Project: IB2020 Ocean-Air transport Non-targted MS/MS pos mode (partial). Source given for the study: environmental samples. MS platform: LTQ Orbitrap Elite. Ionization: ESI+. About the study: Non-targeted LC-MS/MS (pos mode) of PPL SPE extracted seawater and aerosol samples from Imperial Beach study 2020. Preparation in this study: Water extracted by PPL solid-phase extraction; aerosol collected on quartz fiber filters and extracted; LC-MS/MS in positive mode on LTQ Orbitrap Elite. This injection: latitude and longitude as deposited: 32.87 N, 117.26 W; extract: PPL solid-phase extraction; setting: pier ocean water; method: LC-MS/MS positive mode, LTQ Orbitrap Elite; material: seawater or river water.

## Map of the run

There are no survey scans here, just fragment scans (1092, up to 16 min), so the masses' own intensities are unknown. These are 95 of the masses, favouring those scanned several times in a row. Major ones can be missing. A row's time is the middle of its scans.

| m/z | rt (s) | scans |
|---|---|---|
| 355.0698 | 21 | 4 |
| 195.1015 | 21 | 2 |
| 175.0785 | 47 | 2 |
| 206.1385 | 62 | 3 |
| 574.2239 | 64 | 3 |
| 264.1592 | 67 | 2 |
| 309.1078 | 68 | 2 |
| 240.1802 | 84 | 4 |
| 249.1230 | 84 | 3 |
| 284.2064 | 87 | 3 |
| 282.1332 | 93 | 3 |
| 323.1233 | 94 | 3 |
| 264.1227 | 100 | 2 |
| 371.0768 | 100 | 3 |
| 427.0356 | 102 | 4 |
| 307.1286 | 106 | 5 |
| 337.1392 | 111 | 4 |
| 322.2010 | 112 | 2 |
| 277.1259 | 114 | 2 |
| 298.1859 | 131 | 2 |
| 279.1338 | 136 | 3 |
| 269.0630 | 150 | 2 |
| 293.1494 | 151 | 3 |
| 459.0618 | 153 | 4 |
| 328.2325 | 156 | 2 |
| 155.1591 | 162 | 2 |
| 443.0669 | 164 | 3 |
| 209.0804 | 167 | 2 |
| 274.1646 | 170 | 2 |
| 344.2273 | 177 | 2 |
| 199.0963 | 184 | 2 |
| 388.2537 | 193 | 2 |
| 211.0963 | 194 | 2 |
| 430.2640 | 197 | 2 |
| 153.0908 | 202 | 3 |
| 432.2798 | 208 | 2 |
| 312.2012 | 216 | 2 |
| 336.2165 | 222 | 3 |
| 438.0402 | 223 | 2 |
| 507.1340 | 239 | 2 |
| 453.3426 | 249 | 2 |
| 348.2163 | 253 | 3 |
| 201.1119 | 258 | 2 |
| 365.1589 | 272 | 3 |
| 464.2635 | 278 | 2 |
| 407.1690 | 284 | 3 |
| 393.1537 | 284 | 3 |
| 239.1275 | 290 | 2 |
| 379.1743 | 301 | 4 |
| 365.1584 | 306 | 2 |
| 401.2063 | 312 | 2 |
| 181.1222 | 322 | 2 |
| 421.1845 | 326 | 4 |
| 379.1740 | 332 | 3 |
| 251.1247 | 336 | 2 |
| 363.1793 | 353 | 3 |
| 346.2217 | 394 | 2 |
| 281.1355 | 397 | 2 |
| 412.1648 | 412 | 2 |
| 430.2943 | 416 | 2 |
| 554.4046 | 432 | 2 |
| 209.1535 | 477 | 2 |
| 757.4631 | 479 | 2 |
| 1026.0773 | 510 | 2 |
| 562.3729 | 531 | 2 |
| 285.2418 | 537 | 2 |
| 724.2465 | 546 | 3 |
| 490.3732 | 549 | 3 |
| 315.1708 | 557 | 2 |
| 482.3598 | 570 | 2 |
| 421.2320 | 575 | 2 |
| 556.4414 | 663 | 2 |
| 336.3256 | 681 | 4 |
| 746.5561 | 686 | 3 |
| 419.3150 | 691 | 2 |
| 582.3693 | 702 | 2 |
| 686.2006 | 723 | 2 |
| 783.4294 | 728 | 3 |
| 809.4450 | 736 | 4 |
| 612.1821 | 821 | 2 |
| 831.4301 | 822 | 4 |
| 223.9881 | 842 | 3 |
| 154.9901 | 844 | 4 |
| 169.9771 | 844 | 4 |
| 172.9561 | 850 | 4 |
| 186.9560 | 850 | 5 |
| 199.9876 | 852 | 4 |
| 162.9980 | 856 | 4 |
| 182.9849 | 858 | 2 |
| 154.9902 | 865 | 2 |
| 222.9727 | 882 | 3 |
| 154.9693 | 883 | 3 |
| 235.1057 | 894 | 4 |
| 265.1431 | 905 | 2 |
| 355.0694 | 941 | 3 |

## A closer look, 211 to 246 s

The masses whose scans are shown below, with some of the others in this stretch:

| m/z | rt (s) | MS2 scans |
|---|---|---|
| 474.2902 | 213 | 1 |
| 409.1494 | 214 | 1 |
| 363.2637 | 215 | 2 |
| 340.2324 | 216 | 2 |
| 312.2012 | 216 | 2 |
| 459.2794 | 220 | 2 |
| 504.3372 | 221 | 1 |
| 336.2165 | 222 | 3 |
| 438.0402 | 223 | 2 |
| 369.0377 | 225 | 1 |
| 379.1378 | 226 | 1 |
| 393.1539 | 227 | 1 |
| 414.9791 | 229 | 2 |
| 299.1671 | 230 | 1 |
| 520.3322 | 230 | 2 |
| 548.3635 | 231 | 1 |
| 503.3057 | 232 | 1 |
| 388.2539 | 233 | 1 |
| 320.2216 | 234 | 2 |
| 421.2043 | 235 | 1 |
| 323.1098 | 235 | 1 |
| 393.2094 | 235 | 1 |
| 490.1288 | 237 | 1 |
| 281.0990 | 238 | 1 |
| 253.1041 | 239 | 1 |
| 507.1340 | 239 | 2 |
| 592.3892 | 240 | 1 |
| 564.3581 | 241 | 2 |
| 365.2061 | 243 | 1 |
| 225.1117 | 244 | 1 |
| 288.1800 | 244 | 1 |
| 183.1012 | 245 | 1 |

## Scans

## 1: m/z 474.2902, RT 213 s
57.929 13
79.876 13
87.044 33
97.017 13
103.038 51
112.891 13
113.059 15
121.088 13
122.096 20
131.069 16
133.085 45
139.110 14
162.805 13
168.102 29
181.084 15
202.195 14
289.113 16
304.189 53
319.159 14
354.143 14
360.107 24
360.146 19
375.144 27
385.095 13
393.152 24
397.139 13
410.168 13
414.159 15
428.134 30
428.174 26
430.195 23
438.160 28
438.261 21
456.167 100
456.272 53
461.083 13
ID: Ion formula C20H44NO11+; adduct and structure open. This scan alone may not settle the call.

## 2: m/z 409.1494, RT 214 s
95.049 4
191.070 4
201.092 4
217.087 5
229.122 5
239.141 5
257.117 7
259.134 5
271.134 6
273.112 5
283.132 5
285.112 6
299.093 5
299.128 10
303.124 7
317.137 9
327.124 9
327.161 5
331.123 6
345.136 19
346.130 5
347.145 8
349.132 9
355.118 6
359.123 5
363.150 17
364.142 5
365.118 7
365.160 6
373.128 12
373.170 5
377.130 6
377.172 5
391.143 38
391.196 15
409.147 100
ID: Best ion formula, uncertain: C20H25O9+.

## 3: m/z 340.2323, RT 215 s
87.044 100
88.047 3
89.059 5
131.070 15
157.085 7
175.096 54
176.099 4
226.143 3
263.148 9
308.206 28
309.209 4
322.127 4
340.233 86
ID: Best ion formula, uncertain: C15H34NO7+. This scan alone may not settle the call. Confidence 0.74.
Peaks: 87.044 C4H7O2+ | 89.059 C4H9O2+ | 131.070 C6H11O3+ | 157.085 C8H13O3+ | 175.096 C8H15O4+ | 263.148 C12H23O6+ | 308.206 C14H30NO6+ loss of CH4O | 340.233 C15H34NO7+ (precursor)

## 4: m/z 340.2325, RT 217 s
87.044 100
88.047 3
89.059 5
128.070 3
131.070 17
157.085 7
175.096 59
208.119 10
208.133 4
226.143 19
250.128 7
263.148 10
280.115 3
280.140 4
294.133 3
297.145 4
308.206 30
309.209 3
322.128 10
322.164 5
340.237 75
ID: Precursor loses CH4O to 308.206. By mass alone: 131.070 C6H11O3+, 89.059 C4H9O2+, 87.044 C4H7O2+. Formula candidates: C15H34NO7+ 0.50.

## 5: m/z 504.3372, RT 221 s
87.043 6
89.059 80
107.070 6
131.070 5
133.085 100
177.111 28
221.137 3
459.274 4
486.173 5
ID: Tentatively CCOCCOCCOCCOCCOCCOCCOCCOCCOCCOCCO (C22H46O11, [M+NH4]+). Confidence 0.63. Likely class: Organooxygen compounds.
Peaks: 87.043 C4H7O2+ | 89.059 C4H9O2+ | 107.070 C4H11O3+ | 131.070 C6H11O3+ | 133.085 C6H13O3+ | 177.111 C8H17O4+
Possible structures for C22H46O11 [M+NH4]+ (probability): CCOCCOCCOCCOCCOCCOCCOCCOCCOCCOCCO: 0.63 | OCCOCCOCCOCCOCCCCOCCOCCOCCOCCOCCO: 0.03 | something else: 0.34

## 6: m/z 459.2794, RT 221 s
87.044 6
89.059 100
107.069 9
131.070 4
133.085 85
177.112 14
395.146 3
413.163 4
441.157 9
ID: Tentatively decaethylene glycol, OCCOCCOCCOCCOCCOCCOCCOCCOCCOCCO (C20H42O11, [M+H]+). Confidence 0.68.
Peaks: 87.044 C4H7O2+ | 89.059 C4H9O2+ | 107.069 C4H11O3+ | 131.070 C6H11O3+ | 133.085 C6H13O3+ | 177.112 C8H17O4+
Possible structures for C20H42O11 [M+H]+ (probability): decaethylene glycol, OCCOCCOCCOCCOCCOCCOCCOCCOCCOCCO: 0.68 | something else: 0.32

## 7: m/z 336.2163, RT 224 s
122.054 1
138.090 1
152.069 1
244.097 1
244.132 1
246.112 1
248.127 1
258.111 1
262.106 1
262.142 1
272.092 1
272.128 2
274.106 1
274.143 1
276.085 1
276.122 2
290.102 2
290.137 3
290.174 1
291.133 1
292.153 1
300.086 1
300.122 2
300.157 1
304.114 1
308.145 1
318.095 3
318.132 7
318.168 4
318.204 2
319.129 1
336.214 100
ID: Reads as calcium adduct ion (CaC13H34N3O4+). Confidence 0.58.

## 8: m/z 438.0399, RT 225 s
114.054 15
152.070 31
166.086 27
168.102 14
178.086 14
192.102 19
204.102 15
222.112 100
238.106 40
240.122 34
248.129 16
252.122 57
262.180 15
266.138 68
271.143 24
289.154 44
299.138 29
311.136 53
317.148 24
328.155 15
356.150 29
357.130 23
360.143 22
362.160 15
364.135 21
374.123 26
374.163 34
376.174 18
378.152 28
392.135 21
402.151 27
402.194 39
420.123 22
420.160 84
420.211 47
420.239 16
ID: By mass alone: 152.070 C8H10NO2+, 114.054 C5H8NO2+.

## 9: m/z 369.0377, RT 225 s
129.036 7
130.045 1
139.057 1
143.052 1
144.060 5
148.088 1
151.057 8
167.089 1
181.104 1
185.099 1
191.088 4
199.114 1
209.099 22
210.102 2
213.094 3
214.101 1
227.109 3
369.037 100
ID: Formula candidates: C16H18O4PS2+ 0.35; C17H18ClO3S2+ 0.25.

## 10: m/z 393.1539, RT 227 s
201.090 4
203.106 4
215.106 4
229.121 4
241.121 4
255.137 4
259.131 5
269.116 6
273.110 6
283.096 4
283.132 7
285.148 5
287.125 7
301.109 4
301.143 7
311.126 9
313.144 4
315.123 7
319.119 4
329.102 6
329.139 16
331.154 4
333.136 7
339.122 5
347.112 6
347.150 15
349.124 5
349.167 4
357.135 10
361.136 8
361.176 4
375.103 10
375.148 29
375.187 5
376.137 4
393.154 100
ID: Ion C20H25O8+, likely [M+H]+ of C20H24O8; structure open.

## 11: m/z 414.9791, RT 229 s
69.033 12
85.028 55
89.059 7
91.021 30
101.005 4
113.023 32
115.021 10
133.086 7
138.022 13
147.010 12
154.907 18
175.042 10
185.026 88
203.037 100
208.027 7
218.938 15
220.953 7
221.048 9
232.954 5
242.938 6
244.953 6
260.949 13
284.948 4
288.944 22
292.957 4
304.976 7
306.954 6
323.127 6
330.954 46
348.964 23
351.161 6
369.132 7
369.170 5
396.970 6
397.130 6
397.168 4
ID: By mass alone: 133.086 C6H13O3+, 113.023 C5H5O3+, 89.059 C4H9O2+, 85.028 C4H5O2+, 69.033 C4H5O+. Formula candidates: C17H13Cl2O6S+ 0.09.

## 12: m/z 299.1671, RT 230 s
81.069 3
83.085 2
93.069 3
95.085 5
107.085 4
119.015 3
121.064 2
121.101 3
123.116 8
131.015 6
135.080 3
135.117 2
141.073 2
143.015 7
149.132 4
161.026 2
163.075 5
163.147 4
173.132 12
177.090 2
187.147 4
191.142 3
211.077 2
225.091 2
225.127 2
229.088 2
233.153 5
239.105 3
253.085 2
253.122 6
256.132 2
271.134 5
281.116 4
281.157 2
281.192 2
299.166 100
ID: Best ion formula, uncertain: C16H27O3S+. Confidence 0.75.
Peaks: 81.069 C6H9+ | 83.085 C6H11+ | 93.069 C7H9+ | 95.085 C7H11+ | 107.085 C8H11+ | 119.015 C4H7O2S+ | 121.064 C8H9O+ | 121.101 C9H13+ | 123.116 C9H15+ | 131.015 C5H7O2S+ | 135.080 C9H11O+ | 135.117 C10H15+ | 141.073 C8H13S+ | 143.015 C6H7O2S+ | 149.132 C11H17+ | 161.026 C6H9O3S+ | 163.075 C10H11O2+ | 163.147 C12H19+ | 173.132 C13H17+ | 177.090 C11H13O2+ | 187.147 C14H19+ | 191.142 C13H19O+ | 229.088 C11H17O3S+ loss of C5H10 | 233.153 C15H21O2+ | 299.166 C16H27O3S+ (precursor)

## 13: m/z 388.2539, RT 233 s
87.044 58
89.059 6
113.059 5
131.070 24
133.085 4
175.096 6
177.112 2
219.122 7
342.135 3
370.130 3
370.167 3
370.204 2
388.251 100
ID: Tentatively Octaethylene glycol, OCCOCCOCCOCCOCCOCCOCCOCCO or a related isomer (C16H34O9, [M+NH4]+). Confidence 0.65. Likely class: Organooxygen compounds.
Peaks: 87.044 C4H7O2+ | 89.059 C4H9O2+ | 113.059 C6H9O2+ | 131.070 C6H11O3+ | 133.085 C6H13O3+ | 175.096 C8H15O4+ | 388.251 C16H38NO9+ (precursor)
Possible structures for C16H34O9 [M+NH4]+ (probability): Octaethylene glycol, OCCOCCOCCOCCOCCOCCOCCOCCO: 0.32 | something else: 0.68

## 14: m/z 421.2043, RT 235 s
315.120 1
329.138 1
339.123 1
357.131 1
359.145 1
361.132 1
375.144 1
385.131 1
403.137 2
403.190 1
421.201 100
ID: Likely metal adduct ion. Confidence 0.61.

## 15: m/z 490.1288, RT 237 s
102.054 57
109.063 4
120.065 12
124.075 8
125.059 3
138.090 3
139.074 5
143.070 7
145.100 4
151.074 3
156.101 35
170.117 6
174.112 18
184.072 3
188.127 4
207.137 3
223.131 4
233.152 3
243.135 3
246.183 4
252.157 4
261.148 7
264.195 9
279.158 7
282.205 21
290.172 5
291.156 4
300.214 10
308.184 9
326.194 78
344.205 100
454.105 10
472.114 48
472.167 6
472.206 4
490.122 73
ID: By mass alone: 174.112 C8H16NO3+, 170.117 C9H16NO2+, 156.101 C8H14NO2+, 143.070 C7H11O3+, 124.075 C7H10NO+, 120.065 C4H10NO3+, 102.054 C4H8NO2+.

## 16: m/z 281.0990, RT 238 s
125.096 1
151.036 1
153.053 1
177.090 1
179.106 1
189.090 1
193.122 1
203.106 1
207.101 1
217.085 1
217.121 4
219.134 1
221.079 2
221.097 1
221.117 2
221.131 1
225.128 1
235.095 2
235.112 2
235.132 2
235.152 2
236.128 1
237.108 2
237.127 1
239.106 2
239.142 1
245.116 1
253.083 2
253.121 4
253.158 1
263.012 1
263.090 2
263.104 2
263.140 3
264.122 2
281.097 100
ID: Best ion formula, uncertain: C12H18NaO6+. This ion alone may not settle the call.

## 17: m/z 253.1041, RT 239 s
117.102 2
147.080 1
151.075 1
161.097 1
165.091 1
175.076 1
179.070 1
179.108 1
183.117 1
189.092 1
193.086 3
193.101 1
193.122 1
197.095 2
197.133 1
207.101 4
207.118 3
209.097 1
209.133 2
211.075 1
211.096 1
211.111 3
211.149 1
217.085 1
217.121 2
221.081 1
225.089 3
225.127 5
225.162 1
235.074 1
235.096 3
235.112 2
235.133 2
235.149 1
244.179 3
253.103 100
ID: Best ion formula, uncertain: C11H18NaO5+. This ion alone may not settle the call.

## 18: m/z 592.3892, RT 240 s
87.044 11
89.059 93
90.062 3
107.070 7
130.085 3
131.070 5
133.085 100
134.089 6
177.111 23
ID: Ion C26H58NO13+, likely [M+NH4]+ of C26H54O13; structure open. Confidence 0.77. Likely class: Organooxygen compounds.
Peaks: 87.044 C4H7O2+ | 89.059 C4H9O2+ | 107.070 C4H11O3+ | 131.070 C6H11O3+ | 133.085 C6H13O3+ | 177.111 C8H17O4+
Possible structures for C26H54O13 [M+NH4]+ (probability): CCOCCOCCOCCOCCOCCOCCOCCOCCOCCOCCOCCOCCO: 0.43 | OCCOCCOCCOCCOCCOCCCCOCCOCCOCCOCCOCCOCCO: 0.05 | something else: 0.52

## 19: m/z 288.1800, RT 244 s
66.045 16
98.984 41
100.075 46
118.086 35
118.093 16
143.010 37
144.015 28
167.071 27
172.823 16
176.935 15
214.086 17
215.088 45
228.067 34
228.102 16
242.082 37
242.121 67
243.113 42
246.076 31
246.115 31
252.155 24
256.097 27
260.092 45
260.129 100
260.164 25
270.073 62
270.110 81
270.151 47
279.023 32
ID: By mass alone: 118.086 C5H12NO2+, 100.075 C5H10NO+.

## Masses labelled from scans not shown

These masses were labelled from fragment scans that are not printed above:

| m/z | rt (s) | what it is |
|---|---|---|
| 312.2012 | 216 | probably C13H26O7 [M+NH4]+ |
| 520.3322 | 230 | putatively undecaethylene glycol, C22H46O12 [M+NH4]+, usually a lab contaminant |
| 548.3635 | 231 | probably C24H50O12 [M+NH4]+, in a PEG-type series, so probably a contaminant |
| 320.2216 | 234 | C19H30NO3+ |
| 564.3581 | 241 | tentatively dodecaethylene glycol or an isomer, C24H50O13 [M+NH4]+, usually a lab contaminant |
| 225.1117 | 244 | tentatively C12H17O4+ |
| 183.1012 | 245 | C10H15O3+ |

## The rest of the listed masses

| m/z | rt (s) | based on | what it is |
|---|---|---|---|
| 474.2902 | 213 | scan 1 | probably C20H44NO11+, in a PEG-type series, so probably a contaminant |
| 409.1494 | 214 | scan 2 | tentatively C20H25O9+ |
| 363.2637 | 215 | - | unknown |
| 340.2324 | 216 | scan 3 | tentatively C15H34NO7+ |
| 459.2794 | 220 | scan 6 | tentatively decaethylene glycol, C20H42O11 [M+H]+, usually a lab contaminant |
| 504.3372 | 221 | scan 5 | tentatively CCOCCOCCOCCOCCOCCOCCOCCOCCOCCOCCO, C22H46O11 [M+NH4]+, usually a lab contaminant |
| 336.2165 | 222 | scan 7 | probably a calcium adduct ion |
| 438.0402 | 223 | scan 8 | unknown |
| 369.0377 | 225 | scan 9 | unknown |
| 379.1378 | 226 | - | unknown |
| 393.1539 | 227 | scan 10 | probably C20H24O8 [M+H]+ |
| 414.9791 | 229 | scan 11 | unknown |
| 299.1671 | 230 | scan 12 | tentatively C16H27O3S+ |
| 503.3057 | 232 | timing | probably [M+H]+ of the molecule that gives 520.3322 (putatively undecaethylene glycol), usually a lab contaminant |
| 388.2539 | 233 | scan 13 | tentatively Octaethylene glycol or an isomer, C16H34O9 [M+NH4]+, usually a lab contaminant |
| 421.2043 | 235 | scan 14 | probably a metal adduct ion |
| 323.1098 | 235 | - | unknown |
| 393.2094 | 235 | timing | probably [M+Na]+ of the molecule that gives 388.2539 (tentatively Octaethylene glycol or an isomer), usually a lab contaminant |
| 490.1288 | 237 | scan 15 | unknown |
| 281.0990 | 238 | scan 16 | tentatively C12H18NaO6+ |
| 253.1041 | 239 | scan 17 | tentatively C11H18NaO5+ |
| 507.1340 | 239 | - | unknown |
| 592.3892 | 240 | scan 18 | probably C26H54O13 [M+NH4]+, in a PEG-type series, so probably a contaminant |
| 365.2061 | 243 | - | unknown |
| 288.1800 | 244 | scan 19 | unknown |

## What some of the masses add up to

- At 230 s, 2 masses probably come from one molecule, putatively undecaethylene glycol (C22H46O12), usually a lab contaminant: 520.3322 [M+NH4]+ and 503.3057 [M+H]+.
- At 233 s, 2 masses probably come from one molecule, tentatively Octaethylene glycol or an isomer (C16H34O9), usually a lab contaminant: 388.2539 [M+NH4]+ and 393.2094 [M+Na]+.